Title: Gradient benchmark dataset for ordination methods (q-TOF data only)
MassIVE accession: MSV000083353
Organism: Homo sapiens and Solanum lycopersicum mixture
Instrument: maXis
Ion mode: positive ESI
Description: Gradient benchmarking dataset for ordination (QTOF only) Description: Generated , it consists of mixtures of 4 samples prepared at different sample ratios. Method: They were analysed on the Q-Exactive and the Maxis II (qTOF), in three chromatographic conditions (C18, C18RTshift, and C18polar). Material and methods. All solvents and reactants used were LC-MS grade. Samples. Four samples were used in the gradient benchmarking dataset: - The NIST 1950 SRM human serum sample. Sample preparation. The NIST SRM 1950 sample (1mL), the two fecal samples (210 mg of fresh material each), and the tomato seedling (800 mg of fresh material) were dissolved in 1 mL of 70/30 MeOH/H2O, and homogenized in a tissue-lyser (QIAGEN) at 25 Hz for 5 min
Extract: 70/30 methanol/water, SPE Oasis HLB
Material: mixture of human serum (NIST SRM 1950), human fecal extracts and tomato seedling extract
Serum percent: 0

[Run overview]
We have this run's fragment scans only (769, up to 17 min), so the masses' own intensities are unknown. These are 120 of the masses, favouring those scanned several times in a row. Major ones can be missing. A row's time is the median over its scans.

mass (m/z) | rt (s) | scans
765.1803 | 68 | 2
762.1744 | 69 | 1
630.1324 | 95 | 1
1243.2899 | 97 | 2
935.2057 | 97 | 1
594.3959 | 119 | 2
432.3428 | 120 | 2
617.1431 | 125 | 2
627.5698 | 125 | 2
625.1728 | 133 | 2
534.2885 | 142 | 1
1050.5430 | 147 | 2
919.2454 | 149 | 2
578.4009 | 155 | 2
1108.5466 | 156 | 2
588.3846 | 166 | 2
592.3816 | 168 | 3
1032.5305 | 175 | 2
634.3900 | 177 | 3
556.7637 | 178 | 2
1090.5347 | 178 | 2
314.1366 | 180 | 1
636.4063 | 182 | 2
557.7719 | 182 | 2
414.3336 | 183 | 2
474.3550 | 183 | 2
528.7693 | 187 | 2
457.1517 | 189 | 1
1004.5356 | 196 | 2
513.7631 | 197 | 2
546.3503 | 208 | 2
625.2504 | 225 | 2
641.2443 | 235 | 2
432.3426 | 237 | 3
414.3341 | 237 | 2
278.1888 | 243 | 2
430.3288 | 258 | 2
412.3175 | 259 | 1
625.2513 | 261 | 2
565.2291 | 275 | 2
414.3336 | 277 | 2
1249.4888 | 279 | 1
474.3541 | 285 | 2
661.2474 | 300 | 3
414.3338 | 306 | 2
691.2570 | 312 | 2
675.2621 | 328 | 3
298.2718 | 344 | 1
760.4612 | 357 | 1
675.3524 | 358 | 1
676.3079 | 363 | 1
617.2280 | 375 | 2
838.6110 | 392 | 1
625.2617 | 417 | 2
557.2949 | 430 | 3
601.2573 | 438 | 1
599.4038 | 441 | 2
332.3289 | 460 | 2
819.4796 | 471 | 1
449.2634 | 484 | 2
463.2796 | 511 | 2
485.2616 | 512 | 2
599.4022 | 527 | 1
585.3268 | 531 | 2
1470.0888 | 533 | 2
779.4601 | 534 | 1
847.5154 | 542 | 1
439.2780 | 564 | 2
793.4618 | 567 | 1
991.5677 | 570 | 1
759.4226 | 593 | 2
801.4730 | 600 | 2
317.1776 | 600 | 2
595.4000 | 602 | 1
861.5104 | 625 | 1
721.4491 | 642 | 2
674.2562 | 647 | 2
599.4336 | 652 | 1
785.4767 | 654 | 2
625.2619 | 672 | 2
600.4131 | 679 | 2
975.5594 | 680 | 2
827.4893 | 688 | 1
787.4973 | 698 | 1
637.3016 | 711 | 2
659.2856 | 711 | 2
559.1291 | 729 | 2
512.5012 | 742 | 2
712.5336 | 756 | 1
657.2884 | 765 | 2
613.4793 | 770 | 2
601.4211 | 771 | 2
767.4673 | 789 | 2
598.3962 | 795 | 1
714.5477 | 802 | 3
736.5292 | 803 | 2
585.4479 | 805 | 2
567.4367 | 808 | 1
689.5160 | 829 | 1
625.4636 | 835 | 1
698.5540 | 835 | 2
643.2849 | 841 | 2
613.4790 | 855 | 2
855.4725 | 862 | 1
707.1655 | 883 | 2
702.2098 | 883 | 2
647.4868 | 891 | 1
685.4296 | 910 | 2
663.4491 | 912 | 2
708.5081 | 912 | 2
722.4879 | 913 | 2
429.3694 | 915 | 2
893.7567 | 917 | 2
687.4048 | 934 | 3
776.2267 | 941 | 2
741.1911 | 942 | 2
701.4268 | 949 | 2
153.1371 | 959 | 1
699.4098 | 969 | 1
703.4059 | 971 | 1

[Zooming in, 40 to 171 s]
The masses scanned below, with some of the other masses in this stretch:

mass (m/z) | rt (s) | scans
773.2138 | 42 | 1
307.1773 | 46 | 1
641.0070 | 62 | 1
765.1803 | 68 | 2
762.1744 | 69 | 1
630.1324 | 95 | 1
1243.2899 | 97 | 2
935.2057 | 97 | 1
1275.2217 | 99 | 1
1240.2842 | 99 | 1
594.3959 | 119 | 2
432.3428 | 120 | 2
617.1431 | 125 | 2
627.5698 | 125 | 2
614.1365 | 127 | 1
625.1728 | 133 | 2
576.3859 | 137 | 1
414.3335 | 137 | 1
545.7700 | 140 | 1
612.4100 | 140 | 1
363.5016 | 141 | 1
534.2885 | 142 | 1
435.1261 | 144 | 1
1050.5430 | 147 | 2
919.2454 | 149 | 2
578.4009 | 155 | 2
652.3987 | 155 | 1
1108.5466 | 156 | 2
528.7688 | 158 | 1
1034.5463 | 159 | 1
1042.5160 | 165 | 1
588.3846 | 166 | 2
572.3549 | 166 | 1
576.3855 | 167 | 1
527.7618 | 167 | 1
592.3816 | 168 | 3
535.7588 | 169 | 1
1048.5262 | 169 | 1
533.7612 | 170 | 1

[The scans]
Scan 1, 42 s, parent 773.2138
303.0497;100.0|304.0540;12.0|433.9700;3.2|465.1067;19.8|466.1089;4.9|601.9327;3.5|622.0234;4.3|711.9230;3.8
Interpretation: Tentatively CC1OC(OCC2OC(Oc3cc(O)c4c(=O)c(OC5OC(CO)C(O)C(O)C5O)c(-c5ccc(O)c(O)c5)oc4c3)C(O)C(O)C2O)C(O)C(O)C1O or a related isomer (C33H40O21, [M+H]+).
Peak formulas, by exact mass:
- 465.1067 = C14H25O17+
- 303.0497 = C15H11O7+

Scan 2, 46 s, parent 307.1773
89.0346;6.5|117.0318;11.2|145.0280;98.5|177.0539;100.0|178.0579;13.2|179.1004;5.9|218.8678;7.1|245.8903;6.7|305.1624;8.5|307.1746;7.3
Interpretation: Likely Feruloyl agmatine, COc1cc(C=CC(=O)NCCCCNC(=N)N)ccc1O (C15H22N4O3, [M+H]+).
Peak formulas, by exact mass:
- 307.1746 = C15H23N4O3+ (precursor)
- 177.0539 = C10H9O3+ feruloyl acylium
- 145.0280 = C9H5O2+
- 89.0346 = C2H5N2O2+
Structure candidates for C15H22N4O3 [M+H]+, most likely first:
- Feruloyl agmatine, COc1cc(C=CC(=O)NCCCCNC(=N)N)ccc1O 84%
- not listed 16%

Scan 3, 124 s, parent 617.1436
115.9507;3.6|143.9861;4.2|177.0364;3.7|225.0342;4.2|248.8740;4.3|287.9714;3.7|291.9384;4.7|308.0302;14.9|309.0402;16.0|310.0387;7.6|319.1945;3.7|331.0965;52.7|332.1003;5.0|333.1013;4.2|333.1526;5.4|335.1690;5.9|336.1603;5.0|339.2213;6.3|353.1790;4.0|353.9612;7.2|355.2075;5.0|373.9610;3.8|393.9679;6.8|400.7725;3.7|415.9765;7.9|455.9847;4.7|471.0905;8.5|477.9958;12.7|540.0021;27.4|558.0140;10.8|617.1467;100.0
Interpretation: [M+Na]+ of C27H30O15; probably kaempferol-3-O-rutinoside, CC1OC(OCC2OC(Oc3c(-c4ccc(O)cc4)oc4cc(O)cc(O)c4c3=O)C(O)C(O)C2O)C(O)C(O)C1O or a near isomer. Class: Flavonoids.
Peak formulas, by exact mass:
- 617.1467 = C27H30NaO15+ (precursor)
- 477.9958 = C17H11NaO15+•
- 331.0965 = C21H15O4+
- 177.0364 = C4H10NaO6+
Structure candidates for C27H30O15 [M+Na]+, most likely first:
- kaempferol-3-O-rutinoside, CC1OC(OCC2OC(Oc3c(-c4ccc(O)cc4)oc4cc(O)cc(O)c4c3=O)C(O)C(O)C2O)C(O)C(O)C1O 35%
- CC1OC(OCC2OC(Oc3c(-c4ccc(O)c(O)c4)oc4cccc(O)c4c3=O)C(O)C(O)C2O)C(O)C(O)C1O 13%
- CC1OC(OCC2OC(Oc3c(-c4cccc(O)c4)oc4cc(O)cc(O)c4c3=O)C(O)C(O)C2O)C(O)C(O)C1O 9%
- Datiscetin-3-O-rutinoside, CC1OC(OCC2OC(Oc3c(-c4ccccc4O)oc4cc(O)cc(O)c4c3=O)C(O)C(O)C2O)C(O)C(O)C1O 6%
- not listed 37%

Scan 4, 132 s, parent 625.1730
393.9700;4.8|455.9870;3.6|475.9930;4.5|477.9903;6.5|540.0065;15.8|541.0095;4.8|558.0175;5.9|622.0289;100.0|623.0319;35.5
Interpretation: Ion formula C28H33O16+; adduct and structure open. Some main peaks are unassigned, so the spectrum may be mixed.

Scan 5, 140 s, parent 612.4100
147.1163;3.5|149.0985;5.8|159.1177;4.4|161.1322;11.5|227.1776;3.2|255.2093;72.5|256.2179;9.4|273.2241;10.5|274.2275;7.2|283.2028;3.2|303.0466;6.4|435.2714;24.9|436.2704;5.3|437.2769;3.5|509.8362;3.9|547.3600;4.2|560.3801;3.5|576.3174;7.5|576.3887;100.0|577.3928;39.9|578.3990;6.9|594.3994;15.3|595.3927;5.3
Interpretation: Ion formula probably C33H58NO9+. Another ion of the same compound would help confirm this.
Peak formulas, by exact mass:
- 594.3994 = C33H56NO8+ (loss of H2O)
- 576.3887 = C33H54NO7+ (loss of 2 H2O)
- 547.3600 = C32H51O7+
- 436.2704 = C24H38NO6+
- 435.2714 = C25H39O6+
- 255.2093 = C19H27+
- 161.1322 = C12H17+

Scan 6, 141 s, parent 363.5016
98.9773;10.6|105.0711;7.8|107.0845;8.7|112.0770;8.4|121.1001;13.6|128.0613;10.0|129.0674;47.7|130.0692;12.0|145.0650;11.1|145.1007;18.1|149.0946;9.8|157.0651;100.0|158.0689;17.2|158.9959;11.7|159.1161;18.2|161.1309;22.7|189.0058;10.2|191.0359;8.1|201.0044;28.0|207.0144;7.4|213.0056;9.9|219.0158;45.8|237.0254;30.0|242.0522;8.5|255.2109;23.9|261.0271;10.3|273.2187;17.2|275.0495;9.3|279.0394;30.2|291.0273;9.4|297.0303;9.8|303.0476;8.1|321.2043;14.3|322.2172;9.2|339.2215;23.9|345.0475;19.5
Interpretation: Small ions: 159.1161 C12H15+, 145.1007 C11H13+.

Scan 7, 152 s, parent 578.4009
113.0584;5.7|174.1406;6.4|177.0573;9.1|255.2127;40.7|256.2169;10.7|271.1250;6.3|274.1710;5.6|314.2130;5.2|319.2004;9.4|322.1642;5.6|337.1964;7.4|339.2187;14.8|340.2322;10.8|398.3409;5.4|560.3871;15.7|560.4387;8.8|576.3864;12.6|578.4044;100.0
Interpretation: Ion formula probably C33H56NO7+. This scan alone may not settle the call.

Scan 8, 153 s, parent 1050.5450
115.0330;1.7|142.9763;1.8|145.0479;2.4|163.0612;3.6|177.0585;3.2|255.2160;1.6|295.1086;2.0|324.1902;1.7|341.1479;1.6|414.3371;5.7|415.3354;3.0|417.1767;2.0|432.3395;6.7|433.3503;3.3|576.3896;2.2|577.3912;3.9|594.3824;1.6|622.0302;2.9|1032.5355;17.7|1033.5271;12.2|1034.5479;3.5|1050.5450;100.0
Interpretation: Tentatively Lycoperoside H, CC1CNC2C(C)C3C(CC4C5CCC6CC(OC7OC(CO)C(OC8OC(CO)C(O)C(OC9OCC(O)C(O)C9O)C8OC8OC(CO)C(O)C(O)C8O)C(O)C7O)CCC6(C)C5CCC43C)OC2(O)C1 or a related isomer (C50H83NO22, [M+H]+). This scan alone may not settle the call.
Peak formulas, by exact mass:
- 1050.5450 = C50H84NO22+ (precursor)
- 1032.5355 = C50H82NO21+ (loss of H2O)
- 594.3824 = C29H56NO11+
- 433.3503 = C24H49O6+
- 432.3395 = C31H44O+•
- 415.3354 = C31H43+
- 414.3371 = C27H44NO2+
Structure candidates for C50H83NO22 [M+H]+, most likely first:
- Lycoperoside H, CC1CNC2C(C)C3C(CC4C5CCC6CC(OC7OC(CO)C(OC8OC(CO)C(O)C(OC9OCC(O)C(O)C9O)C8OC8OC(CO)C(O)C(O)C8O)C(O)C7O)CCC6(C)C5CCC43C)OC2(O)C1 21%
- not listed 79%

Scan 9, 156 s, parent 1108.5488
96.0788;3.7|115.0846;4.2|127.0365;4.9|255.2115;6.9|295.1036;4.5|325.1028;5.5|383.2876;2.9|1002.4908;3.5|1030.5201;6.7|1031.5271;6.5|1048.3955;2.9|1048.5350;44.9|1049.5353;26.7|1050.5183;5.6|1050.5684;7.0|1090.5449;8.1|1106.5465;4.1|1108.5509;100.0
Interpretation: Ion formula probably C52H86NO24+. Another ion of the same compound would help confirm this.
Peak formulas, by exact mass:
- 1090.5449 = C52H84NO23+ (loss of H2O)
- 1050.5183 = C50H82O23+•
- 1049.5353 = C50H83NO22+•
- 1048.5350 = C50H82NO22+ (loss of C2H4O2)
- 1031.5271 = C47H83O24+ (loss of C5H3N)
- 1030.5201 = C50H80NO21+ (loss of C2H6O3)
- 1002.4908 = C48H76NO21+
- 255.2115 = C19H27+

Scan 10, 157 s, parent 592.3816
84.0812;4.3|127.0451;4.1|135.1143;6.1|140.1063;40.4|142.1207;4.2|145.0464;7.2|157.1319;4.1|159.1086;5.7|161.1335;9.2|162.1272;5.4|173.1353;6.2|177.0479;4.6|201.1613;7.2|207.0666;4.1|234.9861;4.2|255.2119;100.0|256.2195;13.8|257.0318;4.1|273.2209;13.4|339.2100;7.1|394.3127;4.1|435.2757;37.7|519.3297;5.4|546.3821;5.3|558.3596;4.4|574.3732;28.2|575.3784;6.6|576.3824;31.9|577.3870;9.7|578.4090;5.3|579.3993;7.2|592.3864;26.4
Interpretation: Ion C33H54NO8+, likely [M+H]+ of C33H53NO8; structure open.
Peak formulas, by exact mass:
- 592.3864 = C33H54NO8+ (precursor)
- 574.3732 = C33H52NO7+ (loss of H2O)
- 519.3297 = C30H47O7+ (loss of C3H7NO)
- 435.2757 = C25H39O6+
- 394.3127 = C20H44NO6+
- 273.2209 = C19H29O+
- 256.2195 = C19H28+•
- 255.2119 = C19H27+
- 162.1272 = C11H16N+
- 140.1063 = C8H14NO+
- 84.0812 = C5H10N+

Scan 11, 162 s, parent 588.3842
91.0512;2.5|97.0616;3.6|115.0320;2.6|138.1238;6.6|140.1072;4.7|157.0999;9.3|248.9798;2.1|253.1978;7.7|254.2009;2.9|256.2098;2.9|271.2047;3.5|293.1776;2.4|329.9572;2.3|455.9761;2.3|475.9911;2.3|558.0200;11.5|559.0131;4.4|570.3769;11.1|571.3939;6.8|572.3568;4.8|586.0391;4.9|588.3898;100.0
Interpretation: Mass differences fit H2O to 570.3769. Small ions: 140.1072 C8H14NO+.

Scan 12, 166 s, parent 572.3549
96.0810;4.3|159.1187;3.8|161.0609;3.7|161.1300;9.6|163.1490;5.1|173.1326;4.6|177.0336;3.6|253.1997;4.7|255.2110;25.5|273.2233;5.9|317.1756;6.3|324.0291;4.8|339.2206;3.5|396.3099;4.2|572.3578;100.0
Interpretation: Small ions: 173.1326 C13H17+, 96.0810 C6H10N+.

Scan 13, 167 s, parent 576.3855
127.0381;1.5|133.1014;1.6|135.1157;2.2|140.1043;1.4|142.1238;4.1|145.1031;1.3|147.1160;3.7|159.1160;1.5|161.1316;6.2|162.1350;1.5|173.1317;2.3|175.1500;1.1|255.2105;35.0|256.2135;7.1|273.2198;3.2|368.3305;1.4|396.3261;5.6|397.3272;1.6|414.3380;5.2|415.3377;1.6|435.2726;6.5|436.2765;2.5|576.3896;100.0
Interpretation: Ion C33H54NO7+, likely [M+H]+ of C33H53NO7; structure open.
Peak formulas, by exact mass:
- 576.3896 = C33H54NO7+ (precursor)
- 435.2726 = C25H39O6+
- 414.3380 = C27H44NO2+
- 396.3261 = C27H42NO+
- 368.3305 = C26H42N+
- 273.2198 = C19H29O+
- 255.2105 = C19H27+
- 173.1317 = C13H17+
- 161.1316 = C12H17+
- 159.1160 = C12H15+
- 147.1160 = C11H15+
- 135.1157 = C10H15+
- 133.1014 = C10H13+
- 127.0381 = C6H7O3+

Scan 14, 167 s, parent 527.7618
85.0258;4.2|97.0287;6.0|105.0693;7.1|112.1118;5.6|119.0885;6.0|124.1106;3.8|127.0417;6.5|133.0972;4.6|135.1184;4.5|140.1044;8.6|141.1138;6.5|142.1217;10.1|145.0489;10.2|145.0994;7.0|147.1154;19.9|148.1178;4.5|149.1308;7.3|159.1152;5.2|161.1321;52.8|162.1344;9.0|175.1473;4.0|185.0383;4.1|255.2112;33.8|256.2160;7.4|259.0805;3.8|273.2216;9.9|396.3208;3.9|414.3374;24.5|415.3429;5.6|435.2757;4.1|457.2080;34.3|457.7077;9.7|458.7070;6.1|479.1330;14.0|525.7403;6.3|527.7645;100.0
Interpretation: Small ions: 161.1321 C12H17+, 112.1118 C7H14N+, 105.0693 C8H9+, 97.0287 C5H5O2+.

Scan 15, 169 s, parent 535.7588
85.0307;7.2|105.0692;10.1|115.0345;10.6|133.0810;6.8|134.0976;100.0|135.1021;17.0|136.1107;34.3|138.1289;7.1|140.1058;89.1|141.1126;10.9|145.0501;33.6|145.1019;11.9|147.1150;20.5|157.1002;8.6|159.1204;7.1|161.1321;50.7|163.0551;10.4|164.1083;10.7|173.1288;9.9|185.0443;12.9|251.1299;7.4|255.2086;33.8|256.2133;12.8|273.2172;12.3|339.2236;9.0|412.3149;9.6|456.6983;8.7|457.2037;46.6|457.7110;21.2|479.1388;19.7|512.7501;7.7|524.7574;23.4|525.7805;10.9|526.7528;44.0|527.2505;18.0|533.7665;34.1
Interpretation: Small ions: 161.1321 C12H17+, 145.1019 C11H13+, 141.1126 C6H13N4+, 105.0692 C8H9+.

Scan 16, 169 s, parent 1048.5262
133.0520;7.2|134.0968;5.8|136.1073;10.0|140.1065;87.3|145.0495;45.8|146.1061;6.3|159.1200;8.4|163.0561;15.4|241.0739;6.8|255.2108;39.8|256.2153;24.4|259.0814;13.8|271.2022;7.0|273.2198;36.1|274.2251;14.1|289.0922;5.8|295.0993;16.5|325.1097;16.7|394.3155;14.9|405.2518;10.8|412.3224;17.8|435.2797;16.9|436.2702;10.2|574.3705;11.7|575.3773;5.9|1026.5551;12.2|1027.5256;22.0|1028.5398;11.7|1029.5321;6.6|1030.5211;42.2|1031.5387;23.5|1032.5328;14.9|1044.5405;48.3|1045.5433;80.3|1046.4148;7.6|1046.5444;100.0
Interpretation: Ion formula probably C50H82NO22+.

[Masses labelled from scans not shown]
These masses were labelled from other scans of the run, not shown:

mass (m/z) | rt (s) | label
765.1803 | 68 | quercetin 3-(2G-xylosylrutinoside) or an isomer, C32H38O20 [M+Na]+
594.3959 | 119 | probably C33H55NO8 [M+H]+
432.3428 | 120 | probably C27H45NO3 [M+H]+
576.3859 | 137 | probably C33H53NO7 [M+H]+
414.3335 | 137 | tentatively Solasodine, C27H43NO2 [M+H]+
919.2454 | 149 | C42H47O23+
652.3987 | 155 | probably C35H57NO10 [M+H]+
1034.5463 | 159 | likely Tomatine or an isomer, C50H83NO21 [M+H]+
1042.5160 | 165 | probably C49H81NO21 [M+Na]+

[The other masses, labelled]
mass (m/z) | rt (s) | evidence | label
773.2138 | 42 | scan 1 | tentatively CC1OC(OCC2OC(Oc3cc(O)c4c(=O)c(OC5OC(CO)C(O)C(O)C5O)c(-c5ccc(O)c(O)c5)oc4c3)C(O)C(O)C2O)C(O)C(O)C1O or an isomer, C33H40O21 [M+H]+
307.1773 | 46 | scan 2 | likely Feruloyl agmatine, C15H22N4O3 [M+H]+
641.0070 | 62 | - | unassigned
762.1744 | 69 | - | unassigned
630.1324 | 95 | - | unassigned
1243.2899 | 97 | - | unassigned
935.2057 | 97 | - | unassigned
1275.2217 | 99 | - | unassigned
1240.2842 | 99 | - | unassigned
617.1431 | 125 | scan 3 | likely kaempferol-3-O-rutinoside or an isomer, C27H30O15 [M+Na]+
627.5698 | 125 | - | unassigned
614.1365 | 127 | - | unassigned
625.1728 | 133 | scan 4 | probably C28H33O16+ (the spectrum may be mixed)
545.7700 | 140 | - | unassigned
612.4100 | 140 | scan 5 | tentatively C33H58NO9+
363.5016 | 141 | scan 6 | unassigned
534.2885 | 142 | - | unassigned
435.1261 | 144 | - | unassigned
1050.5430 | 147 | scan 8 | tentatively Lycoperoside H or an isomer, C50H83NO22 [M+H]+
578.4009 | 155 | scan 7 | tentatively C33H56NO7+
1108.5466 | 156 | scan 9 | tentatively C52H86NO24+
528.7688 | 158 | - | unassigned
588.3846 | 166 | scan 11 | unassigned
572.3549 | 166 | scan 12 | unassigned
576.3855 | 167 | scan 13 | probably C33H53NO7 [M+H]+
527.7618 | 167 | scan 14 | unassigned
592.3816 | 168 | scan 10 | probably C33H53NO8 [M+H]+
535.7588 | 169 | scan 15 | unassigned
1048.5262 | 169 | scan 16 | tentatively C50H82NO22+
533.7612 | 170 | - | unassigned